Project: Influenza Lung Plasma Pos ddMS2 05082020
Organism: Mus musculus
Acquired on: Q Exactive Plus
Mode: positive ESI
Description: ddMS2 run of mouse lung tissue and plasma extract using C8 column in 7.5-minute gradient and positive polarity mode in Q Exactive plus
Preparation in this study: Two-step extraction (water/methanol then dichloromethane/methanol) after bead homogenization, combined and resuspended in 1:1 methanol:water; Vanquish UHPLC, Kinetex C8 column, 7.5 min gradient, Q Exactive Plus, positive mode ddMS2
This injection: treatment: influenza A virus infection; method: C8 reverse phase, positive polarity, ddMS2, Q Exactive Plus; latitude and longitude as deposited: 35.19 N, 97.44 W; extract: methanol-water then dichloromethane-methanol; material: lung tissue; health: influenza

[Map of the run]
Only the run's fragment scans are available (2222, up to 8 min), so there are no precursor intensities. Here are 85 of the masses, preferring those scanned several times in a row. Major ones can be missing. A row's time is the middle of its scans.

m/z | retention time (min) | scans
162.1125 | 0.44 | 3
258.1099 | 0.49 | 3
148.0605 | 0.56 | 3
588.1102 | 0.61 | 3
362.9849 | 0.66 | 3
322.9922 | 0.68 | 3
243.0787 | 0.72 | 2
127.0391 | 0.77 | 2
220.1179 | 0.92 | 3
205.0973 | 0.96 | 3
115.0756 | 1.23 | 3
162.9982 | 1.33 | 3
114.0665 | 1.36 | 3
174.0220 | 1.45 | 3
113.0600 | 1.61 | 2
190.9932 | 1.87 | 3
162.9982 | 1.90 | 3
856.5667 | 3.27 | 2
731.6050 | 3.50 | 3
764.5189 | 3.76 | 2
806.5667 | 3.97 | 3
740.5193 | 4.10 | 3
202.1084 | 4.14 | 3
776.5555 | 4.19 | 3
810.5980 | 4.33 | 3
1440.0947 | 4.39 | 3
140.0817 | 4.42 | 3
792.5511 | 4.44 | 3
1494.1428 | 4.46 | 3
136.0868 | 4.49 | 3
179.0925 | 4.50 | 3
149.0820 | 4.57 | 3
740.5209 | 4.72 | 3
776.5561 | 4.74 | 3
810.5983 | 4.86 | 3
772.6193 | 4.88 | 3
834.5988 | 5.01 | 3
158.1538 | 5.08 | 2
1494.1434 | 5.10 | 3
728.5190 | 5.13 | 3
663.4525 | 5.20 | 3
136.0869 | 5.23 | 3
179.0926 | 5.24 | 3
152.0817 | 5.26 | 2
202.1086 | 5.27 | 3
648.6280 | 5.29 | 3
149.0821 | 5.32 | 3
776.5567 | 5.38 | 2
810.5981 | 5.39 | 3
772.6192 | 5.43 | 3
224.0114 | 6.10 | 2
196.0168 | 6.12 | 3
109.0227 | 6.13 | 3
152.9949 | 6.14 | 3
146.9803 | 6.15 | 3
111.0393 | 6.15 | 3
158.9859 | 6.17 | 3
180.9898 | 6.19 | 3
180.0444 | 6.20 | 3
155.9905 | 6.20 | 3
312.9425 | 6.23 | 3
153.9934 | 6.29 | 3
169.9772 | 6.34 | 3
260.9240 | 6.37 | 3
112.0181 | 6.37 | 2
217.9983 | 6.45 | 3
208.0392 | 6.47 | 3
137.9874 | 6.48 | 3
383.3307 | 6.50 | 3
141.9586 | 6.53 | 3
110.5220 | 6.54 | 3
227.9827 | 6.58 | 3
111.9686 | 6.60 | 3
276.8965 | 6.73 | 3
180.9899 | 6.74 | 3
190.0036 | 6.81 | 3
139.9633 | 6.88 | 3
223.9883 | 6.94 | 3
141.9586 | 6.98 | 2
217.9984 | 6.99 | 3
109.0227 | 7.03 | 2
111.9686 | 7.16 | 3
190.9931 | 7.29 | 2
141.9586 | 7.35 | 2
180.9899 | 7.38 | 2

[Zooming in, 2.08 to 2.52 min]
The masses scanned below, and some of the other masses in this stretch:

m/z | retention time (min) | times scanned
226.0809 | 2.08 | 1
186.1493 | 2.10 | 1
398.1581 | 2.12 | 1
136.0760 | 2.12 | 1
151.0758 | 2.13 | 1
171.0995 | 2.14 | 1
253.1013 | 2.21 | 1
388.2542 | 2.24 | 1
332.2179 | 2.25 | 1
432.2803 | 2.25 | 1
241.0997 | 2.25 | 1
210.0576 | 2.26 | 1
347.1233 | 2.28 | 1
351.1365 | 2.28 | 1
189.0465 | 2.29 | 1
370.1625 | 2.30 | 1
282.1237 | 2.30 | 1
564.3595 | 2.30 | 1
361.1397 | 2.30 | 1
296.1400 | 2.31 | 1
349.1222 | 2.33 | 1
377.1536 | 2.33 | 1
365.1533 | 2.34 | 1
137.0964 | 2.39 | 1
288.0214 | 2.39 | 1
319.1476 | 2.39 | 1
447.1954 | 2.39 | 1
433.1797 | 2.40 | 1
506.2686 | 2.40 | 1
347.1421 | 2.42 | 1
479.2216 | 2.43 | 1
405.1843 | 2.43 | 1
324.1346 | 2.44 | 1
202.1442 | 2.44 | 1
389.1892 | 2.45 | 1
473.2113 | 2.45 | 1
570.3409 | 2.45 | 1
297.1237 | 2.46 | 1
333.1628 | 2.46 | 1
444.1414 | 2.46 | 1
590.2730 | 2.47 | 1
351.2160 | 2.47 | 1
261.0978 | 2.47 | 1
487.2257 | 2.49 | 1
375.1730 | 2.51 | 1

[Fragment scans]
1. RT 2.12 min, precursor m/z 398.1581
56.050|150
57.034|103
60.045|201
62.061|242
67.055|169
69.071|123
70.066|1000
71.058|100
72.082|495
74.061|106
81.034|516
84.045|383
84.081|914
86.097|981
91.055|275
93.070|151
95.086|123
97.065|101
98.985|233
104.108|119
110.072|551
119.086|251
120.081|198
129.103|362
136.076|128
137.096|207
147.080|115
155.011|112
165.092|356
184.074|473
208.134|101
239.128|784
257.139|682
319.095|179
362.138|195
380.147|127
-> Fragments with one fitting formula: 136.076 C8H10NO+, 129.103 C6H13N2O+, 120.081 C8H10N+, 119.086 C9H11+, 110.072 C5H8N3+, 104.108 C5H14NO+, 97.065 C6H9O+, 95.086 C7H11+, 93.070 C7H9+, 91.055 C7H7+, 86.097 C5H12N+, 84.081 C5H10N+, 84.045 C4H6NO+, 81.034 C5H5O+, 74.061 C3H8NO+, 72.082 C4H10N+, 70.066 C4H8N+, 69.071 C5H9+, 67.055 C5H7+, 62.061 C2H8NO+, 60.045 C2H6NO+, 57.034 C3H5O+, 56.050 C3H6N+. Possible markers: 120.081 (phenylalanine immonium), 110.072 (histidine immonium), 91.055 (benzyl or tropylium).

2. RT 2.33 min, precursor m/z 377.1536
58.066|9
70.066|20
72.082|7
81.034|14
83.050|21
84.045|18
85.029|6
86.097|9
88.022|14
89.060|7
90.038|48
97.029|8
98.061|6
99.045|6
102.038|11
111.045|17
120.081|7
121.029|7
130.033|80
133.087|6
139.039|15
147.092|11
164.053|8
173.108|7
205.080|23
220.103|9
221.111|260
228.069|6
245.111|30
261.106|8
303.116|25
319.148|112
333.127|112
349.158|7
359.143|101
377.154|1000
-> Fragments with one fitting formula: 111.045 C6H7O2+, 84.045 C4H6NO+, 83.050 C5H7O+, 81.034 C5H5O+, 70.066 C4H8N+. Formula candidates: C19H25N2O4S+, score 0.17.

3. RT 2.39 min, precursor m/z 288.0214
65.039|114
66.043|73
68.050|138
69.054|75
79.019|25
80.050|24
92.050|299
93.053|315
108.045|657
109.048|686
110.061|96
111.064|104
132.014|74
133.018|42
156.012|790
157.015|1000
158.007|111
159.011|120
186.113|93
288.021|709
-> The ion is C10H11ClN3O3S+. Confidence 0.92.
Peak formulas, by exact mass:
  288.021: precursor
  159.011: C4H5N3O2S+•
  156.012: C6H6NO2S+
  110.061: C6H8NO+
  108.045: C6H6NO+
  92.050: C6H6N+
  68.050: C4H6N+
  65.039: C5H5+

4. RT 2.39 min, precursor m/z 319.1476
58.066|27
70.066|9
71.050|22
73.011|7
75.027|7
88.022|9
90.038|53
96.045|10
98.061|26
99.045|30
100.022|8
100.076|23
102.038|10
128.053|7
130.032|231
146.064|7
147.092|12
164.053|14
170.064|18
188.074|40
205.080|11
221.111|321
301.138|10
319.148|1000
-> Formula candidates: C17H23N2O2S+, score 0.81. If right, neutral C17H22N2O2S, [M+H]+. Under C17H23N2O2S+: fragment formulas: 221.111 C12H17N2S+, 188.074 C8H14NO2S+, 170.064 C8H12NOS+, 164.053 C9H10NS+, 130.032 C5H8NOS+, 100.076 C5H10NO+, 99.045 C5H7O2+, 98.061 C5H8NO+, 90.038 C3H8NS+, 71.050 C4H7O+, 58.066 C3H8N+.

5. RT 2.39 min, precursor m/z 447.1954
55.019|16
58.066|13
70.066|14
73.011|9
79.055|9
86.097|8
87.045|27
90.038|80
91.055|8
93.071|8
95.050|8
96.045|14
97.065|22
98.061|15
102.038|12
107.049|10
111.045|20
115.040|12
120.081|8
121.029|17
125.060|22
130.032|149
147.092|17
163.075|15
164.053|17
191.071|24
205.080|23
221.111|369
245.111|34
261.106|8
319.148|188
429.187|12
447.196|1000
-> Fragments with one fitting formula: 125.060 C7H9O2+, 111.045 C6H7O2+, 97.065 C6H9O+, 87.045 C4H7O2+.

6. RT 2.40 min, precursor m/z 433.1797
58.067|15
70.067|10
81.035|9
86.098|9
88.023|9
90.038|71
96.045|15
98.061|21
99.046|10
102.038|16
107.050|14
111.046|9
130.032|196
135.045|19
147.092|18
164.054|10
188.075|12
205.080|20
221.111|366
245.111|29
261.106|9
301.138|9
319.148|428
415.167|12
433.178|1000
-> Formula candidates: C22H29N2O5S+, score 0.10.

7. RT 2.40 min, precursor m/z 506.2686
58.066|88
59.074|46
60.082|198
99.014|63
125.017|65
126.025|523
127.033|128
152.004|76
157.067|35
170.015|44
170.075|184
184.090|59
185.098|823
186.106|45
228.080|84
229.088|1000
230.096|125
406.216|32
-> Fragments with one fitting formula: 60.082 C3H10N+, 58.066 C3H8N+.

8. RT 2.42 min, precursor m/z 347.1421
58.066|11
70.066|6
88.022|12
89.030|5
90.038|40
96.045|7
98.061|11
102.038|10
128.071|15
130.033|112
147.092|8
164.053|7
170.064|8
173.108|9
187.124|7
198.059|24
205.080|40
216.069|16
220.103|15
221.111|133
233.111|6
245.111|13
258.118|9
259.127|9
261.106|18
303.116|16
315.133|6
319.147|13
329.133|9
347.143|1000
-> Formula candidates: C18H23N2O3S+, score 0.86. If right, neutral C18H22N2O3S, [M+H]+. Under C18H23N2O3S+: assigned product ions: 329.133 C18H21N2O2S+, 261.106 C14H17N2OS+, 259.127 C15H19N2S+, 258.118 C12H20NO3S+, 233.111 C13H17N2S+, 221.111 C12H17N2S+, 216.069 C9H14NO3S+, 205.080 C11H13N2S+, 198.059 C9H12NO2S+, 187.124 C12H15N2+, 173.108 C11H13N2+, 170.064 C8H12NOS+, 164.053 C9H10NS+, 147.092 C9H11N2+, 130.033 C5H8NOS+, 128.071 C6H10NO2+, 102.038 C4H8NS+, 98.061 C5H8NO+, 96.045 C5H6NO+, 90.038 C3H8NS+, 88.022 C3H6NS+, 70.066 C4H8N+, 58.066 C3H8N+.

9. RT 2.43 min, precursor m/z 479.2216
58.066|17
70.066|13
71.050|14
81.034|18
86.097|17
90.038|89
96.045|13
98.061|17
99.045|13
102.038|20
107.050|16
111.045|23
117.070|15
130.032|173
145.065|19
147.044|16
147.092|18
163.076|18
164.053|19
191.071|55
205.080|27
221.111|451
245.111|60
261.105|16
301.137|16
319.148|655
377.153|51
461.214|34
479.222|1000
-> Formula candidates: C24H35N2O6S+, score 0.20.

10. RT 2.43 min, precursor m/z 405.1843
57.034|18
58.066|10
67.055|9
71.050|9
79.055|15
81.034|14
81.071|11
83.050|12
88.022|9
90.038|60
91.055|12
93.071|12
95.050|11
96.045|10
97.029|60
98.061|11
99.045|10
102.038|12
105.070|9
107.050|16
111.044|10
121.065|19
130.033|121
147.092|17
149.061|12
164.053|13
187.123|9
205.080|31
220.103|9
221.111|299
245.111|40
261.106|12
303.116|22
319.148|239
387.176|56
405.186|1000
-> Neutral losses: H2O to 387.176. Formula candidates: C21H29N2O4S+, score 0.58. If right, neutral C21H28N2O4S, [M+H]+. Under C21H29N2O4S+: peaks explained: 387.176 C21H27N2O3S+, 319.148 C17H23N2O2S+, 245.111 C14H17N2S+, 221.111 C12H17N2S+, 205.080 C11H13N2S+, 164.053 C9H10NS+, 149.061 C9H9O2+, 147.092 C9H11N2+, 130.033 C5H8NOS+, 121.065 C8H9O+, 107.050 C7H7O+, 97.029 C5H5O2+, 91.055 C7H7+, 90.038 C3H8NS+, 83.050 C5H7O+, 81.034 C5H5O+, 79.055 C6H7+, 57.034 C3H5O+.

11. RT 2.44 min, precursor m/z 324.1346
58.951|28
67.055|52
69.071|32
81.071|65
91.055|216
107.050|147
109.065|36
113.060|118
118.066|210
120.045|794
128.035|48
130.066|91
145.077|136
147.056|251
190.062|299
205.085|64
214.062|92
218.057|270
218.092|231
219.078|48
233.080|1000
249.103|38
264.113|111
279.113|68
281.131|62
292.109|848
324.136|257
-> Best ion formula, uncertain: C18H18N3O3+. A better scan would help confirm this. Confidence 0.89.
Peak formulas, by exact mass:
  324.136: precursor
  292.109: C17H14N3O2+ loss of CH4O
  281.131: C17H17N2O2+ loss of HNCO
  264.113: C16H14N3O+ loss of C2H4O2
  233.080: C11H11N3O3+•
  219.078: C11H11N2O3+
  218.057: C10H8N3O3+
  214.062: C11H8N3O2+
  190.062: C9H8N3O2+
  147.056: C8H7N2O+
  145.077: C9H9N2+
  130.066: C9H8N+
  128.035: C5H6NO3+
  120.045: C7H6NO+
  118.066: C8H8N+
  113.060: C6H9O2+
  107.050: C7H7O+
  91.055: C7H7+
  81.071: C6H9+
  67.055: C5H7+

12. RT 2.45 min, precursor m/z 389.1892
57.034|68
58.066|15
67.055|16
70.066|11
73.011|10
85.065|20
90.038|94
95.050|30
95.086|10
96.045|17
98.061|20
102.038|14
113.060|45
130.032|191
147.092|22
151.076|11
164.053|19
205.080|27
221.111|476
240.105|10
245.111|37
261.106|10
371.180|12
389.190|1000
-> Ion C21H29N2O3S+, likely [M+H]+ of C21H28N2O3S; structure open. Confidence 0.84. Likely class: Benzene and substituted derivatives.
Peak formulas, by exact mass:
  389.190: precursor
  221.111: C12H17N2S+
  205.080: C11H13N2S+
  164.053: C9H10NS+
  147.092: C9H11N2+
  130.032: C5H8NOS+
  113.060: C6H9O2+
  98.061: C5H8NO+
  95.050: C6H7O+
  90.038: C3H8NS+
  85.065: C5H9O+
  57.034: C3H5O+

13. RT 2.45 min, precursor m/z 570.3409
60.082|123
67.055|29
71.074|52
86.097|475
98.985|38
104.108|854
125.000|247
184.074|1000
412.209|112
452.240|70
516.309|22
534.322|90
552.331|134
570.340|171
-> A weak lead: LPC 18:1;O3, C26H52NO10P, [M+H]+. A better scan would help confirm this. Confidence 0.85.
Peak formulas, by exact mass:
  570.340: precursor
  552.331: C26H51NO9P+ loss of H2O
  534.322: C26H49NO8P+ loss of 2 H2O
  184.074: C5H15NO4P+
  125.000: C2H6O4P+
  104.108: C5H14NO+
  86.097: C5H12N+
  60.082: C3H10N+

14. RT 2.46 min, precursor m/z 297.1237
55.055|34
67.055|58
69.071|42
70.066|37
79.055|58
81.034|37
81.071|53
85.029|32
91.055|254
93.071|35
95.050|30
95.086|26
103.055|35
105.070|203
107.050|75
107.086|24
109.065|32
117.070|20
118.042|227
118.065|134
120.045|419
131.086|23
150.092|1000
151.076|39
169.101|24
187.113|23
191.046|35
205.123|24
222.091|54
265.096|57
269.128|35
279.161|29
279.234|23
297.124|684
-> Ion C17H17N2O3+, likely [M+H]+ of C17H16N2O3; structure open. Confidence 0.82.
Peak formulas, by exact mass:
  297.124: precursor
  150.092: C9H12NO+
  120.045: C7H6NO+
  118.065: C8H8N+
  118.042: C8H6O+•
  107.050: C7H7O+
  105.070: C8H9+
  91.055: C7H7+
  81.071: C6H9+
  79.055: C6H7+
  69.071: C5H9+
  67.055: C5H7+

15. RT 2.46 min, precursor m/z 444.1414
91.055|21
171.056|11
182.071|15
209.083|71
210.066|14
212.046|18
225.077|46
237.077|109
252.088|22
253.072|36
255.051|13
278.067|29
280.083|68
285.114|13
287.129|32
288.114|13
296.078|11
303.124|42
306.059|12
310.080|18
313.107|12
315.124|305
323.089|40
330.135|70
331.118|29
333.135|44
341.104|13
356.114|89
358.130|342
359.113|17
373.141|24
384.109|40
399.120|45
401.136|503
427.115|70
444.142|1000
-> Likely metal adduct ion. Confidence 0.58.

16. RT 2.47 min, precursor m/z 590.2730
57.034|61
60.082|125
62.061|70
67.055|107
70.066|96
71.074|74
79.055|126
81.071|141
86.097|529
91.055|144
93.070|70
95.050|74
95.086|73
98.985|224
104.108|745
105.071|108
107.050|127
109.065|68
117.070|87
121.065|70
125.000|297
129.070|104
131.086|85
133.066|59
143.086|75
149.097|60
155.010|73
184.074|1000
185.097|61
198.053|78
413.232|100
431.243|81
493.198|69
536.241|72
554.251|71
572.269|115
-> Fragments with one fitting formula: 149.097 C10H13O+, 143.086 C11H11+, 131.086 C10H11+, 129.070 C10H9+, 117.070 C9H9+, 109.065 C7H9O+, 107.050 C7H7O+, 105.071 C8H9+, 104.108 C5H14NO+, 95.086 C7H11+, 95.050 C6H7O+, 93.070 C7H9+, 91.055 C7H7+, 86.097 C5H12N+, 81.071 C6H9+, 79.055 C6H7+, 70.066 C4H8N+, 67.055 C5H7+, 62.061 C2H8NO+, 60.082 C3H10N+, 57.034 C3H5O+. Possible markers: 104.108 (choline). Formula candidates: C27H45NO11P+, score 0.12.

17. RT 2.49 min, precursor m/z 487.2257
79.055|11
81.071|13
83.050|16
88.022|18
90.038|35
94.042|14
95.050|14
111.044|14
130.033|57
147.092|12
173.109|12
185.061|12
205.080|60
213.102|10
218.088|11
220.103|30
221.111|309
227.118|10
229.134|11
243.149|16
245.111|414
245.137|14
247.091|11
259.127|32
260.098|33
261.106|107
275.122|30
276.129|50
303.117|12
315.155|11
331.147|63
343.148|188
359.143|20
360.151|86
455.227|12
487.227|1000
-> Formula candidates: C26H35N2O5S+, score 0.57. Under C26H35N2O5S+: assigned ions: 359.143 C19H23N2O3S+, 343.148 C19H23N2O2S+, 275.122 C15H19N2OS+, 261.106 C14H17N2OS+, 259.127 C15H19N2S+, 245.111 C14H17N2S+, 221.111 C12H17N2S+, 205.080 C11H13N2S+, 130.033 C5H8NOS+, 90.038 C3H8NS+, 88.022 C3H6NS+.

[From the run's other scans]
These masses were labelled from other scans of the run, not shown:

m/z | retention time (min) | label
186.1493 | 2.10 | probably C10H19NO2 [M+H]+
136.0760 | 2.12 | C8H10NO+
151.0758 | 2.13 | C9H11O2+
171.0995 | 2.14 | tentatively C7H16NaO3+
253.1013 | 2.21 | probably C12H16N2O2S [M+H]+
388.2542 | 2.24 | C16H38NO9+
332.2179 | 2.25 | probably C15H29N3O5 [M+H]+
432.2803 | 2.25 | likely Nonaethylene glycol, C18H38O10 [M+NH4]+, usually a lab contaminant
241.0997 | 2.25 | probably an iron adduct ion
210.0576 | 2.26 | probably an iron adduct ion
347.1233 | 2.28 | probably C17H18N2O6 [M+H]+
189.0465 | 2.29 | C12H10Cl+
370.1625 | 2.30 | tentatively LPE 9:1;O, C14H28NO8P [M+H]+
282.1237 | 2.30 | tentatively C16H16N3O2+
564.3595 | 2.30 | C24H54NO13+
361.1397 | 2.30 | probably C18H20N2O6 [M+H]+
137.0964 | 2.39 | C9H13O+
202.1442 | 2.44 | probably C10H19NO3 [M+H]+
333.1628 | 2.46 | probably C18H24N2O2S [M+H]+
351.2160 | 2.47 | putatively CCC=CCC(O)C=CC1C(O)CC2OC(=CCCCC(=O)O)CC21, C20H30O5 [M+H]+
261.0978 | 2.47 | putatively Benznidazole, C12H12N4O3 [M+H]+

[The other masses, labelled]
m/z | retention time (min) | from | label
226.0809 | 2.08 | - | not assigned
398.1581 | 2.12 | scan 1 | not assigned
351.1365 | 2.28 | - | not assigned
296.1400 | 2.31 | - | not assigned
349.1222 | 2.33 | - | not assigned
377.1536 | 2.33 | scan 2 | not assigned
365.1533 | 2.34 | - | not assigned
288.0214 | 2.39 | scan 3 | C10H11ClN3O3S+
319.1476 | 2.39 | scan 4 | not assigned
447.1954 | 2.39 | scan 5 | not assigned
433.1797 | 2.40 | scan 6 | not assigned
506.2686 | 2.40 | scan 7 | not assigned
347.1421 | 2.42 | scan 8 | not assigned
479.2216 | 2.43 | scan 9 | not assigned
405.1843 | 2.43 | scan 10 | not assigned
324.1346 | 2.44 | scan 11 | tentatively C18H18N3O3+
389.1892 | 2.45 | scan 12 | probably C21H28N2O3S [M+H]+
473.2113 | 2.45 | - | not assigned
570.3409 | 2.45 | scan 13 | tentatively LPC 18:1;O3, C26H52NO10P [M+H]+
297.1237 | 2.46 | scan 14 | probably C17H16N2O3 [M+H]+
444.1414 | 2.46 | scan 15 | probably a metal adduct ion
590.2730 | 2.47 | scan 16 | not assigned
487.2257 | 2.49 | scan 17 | not assigned
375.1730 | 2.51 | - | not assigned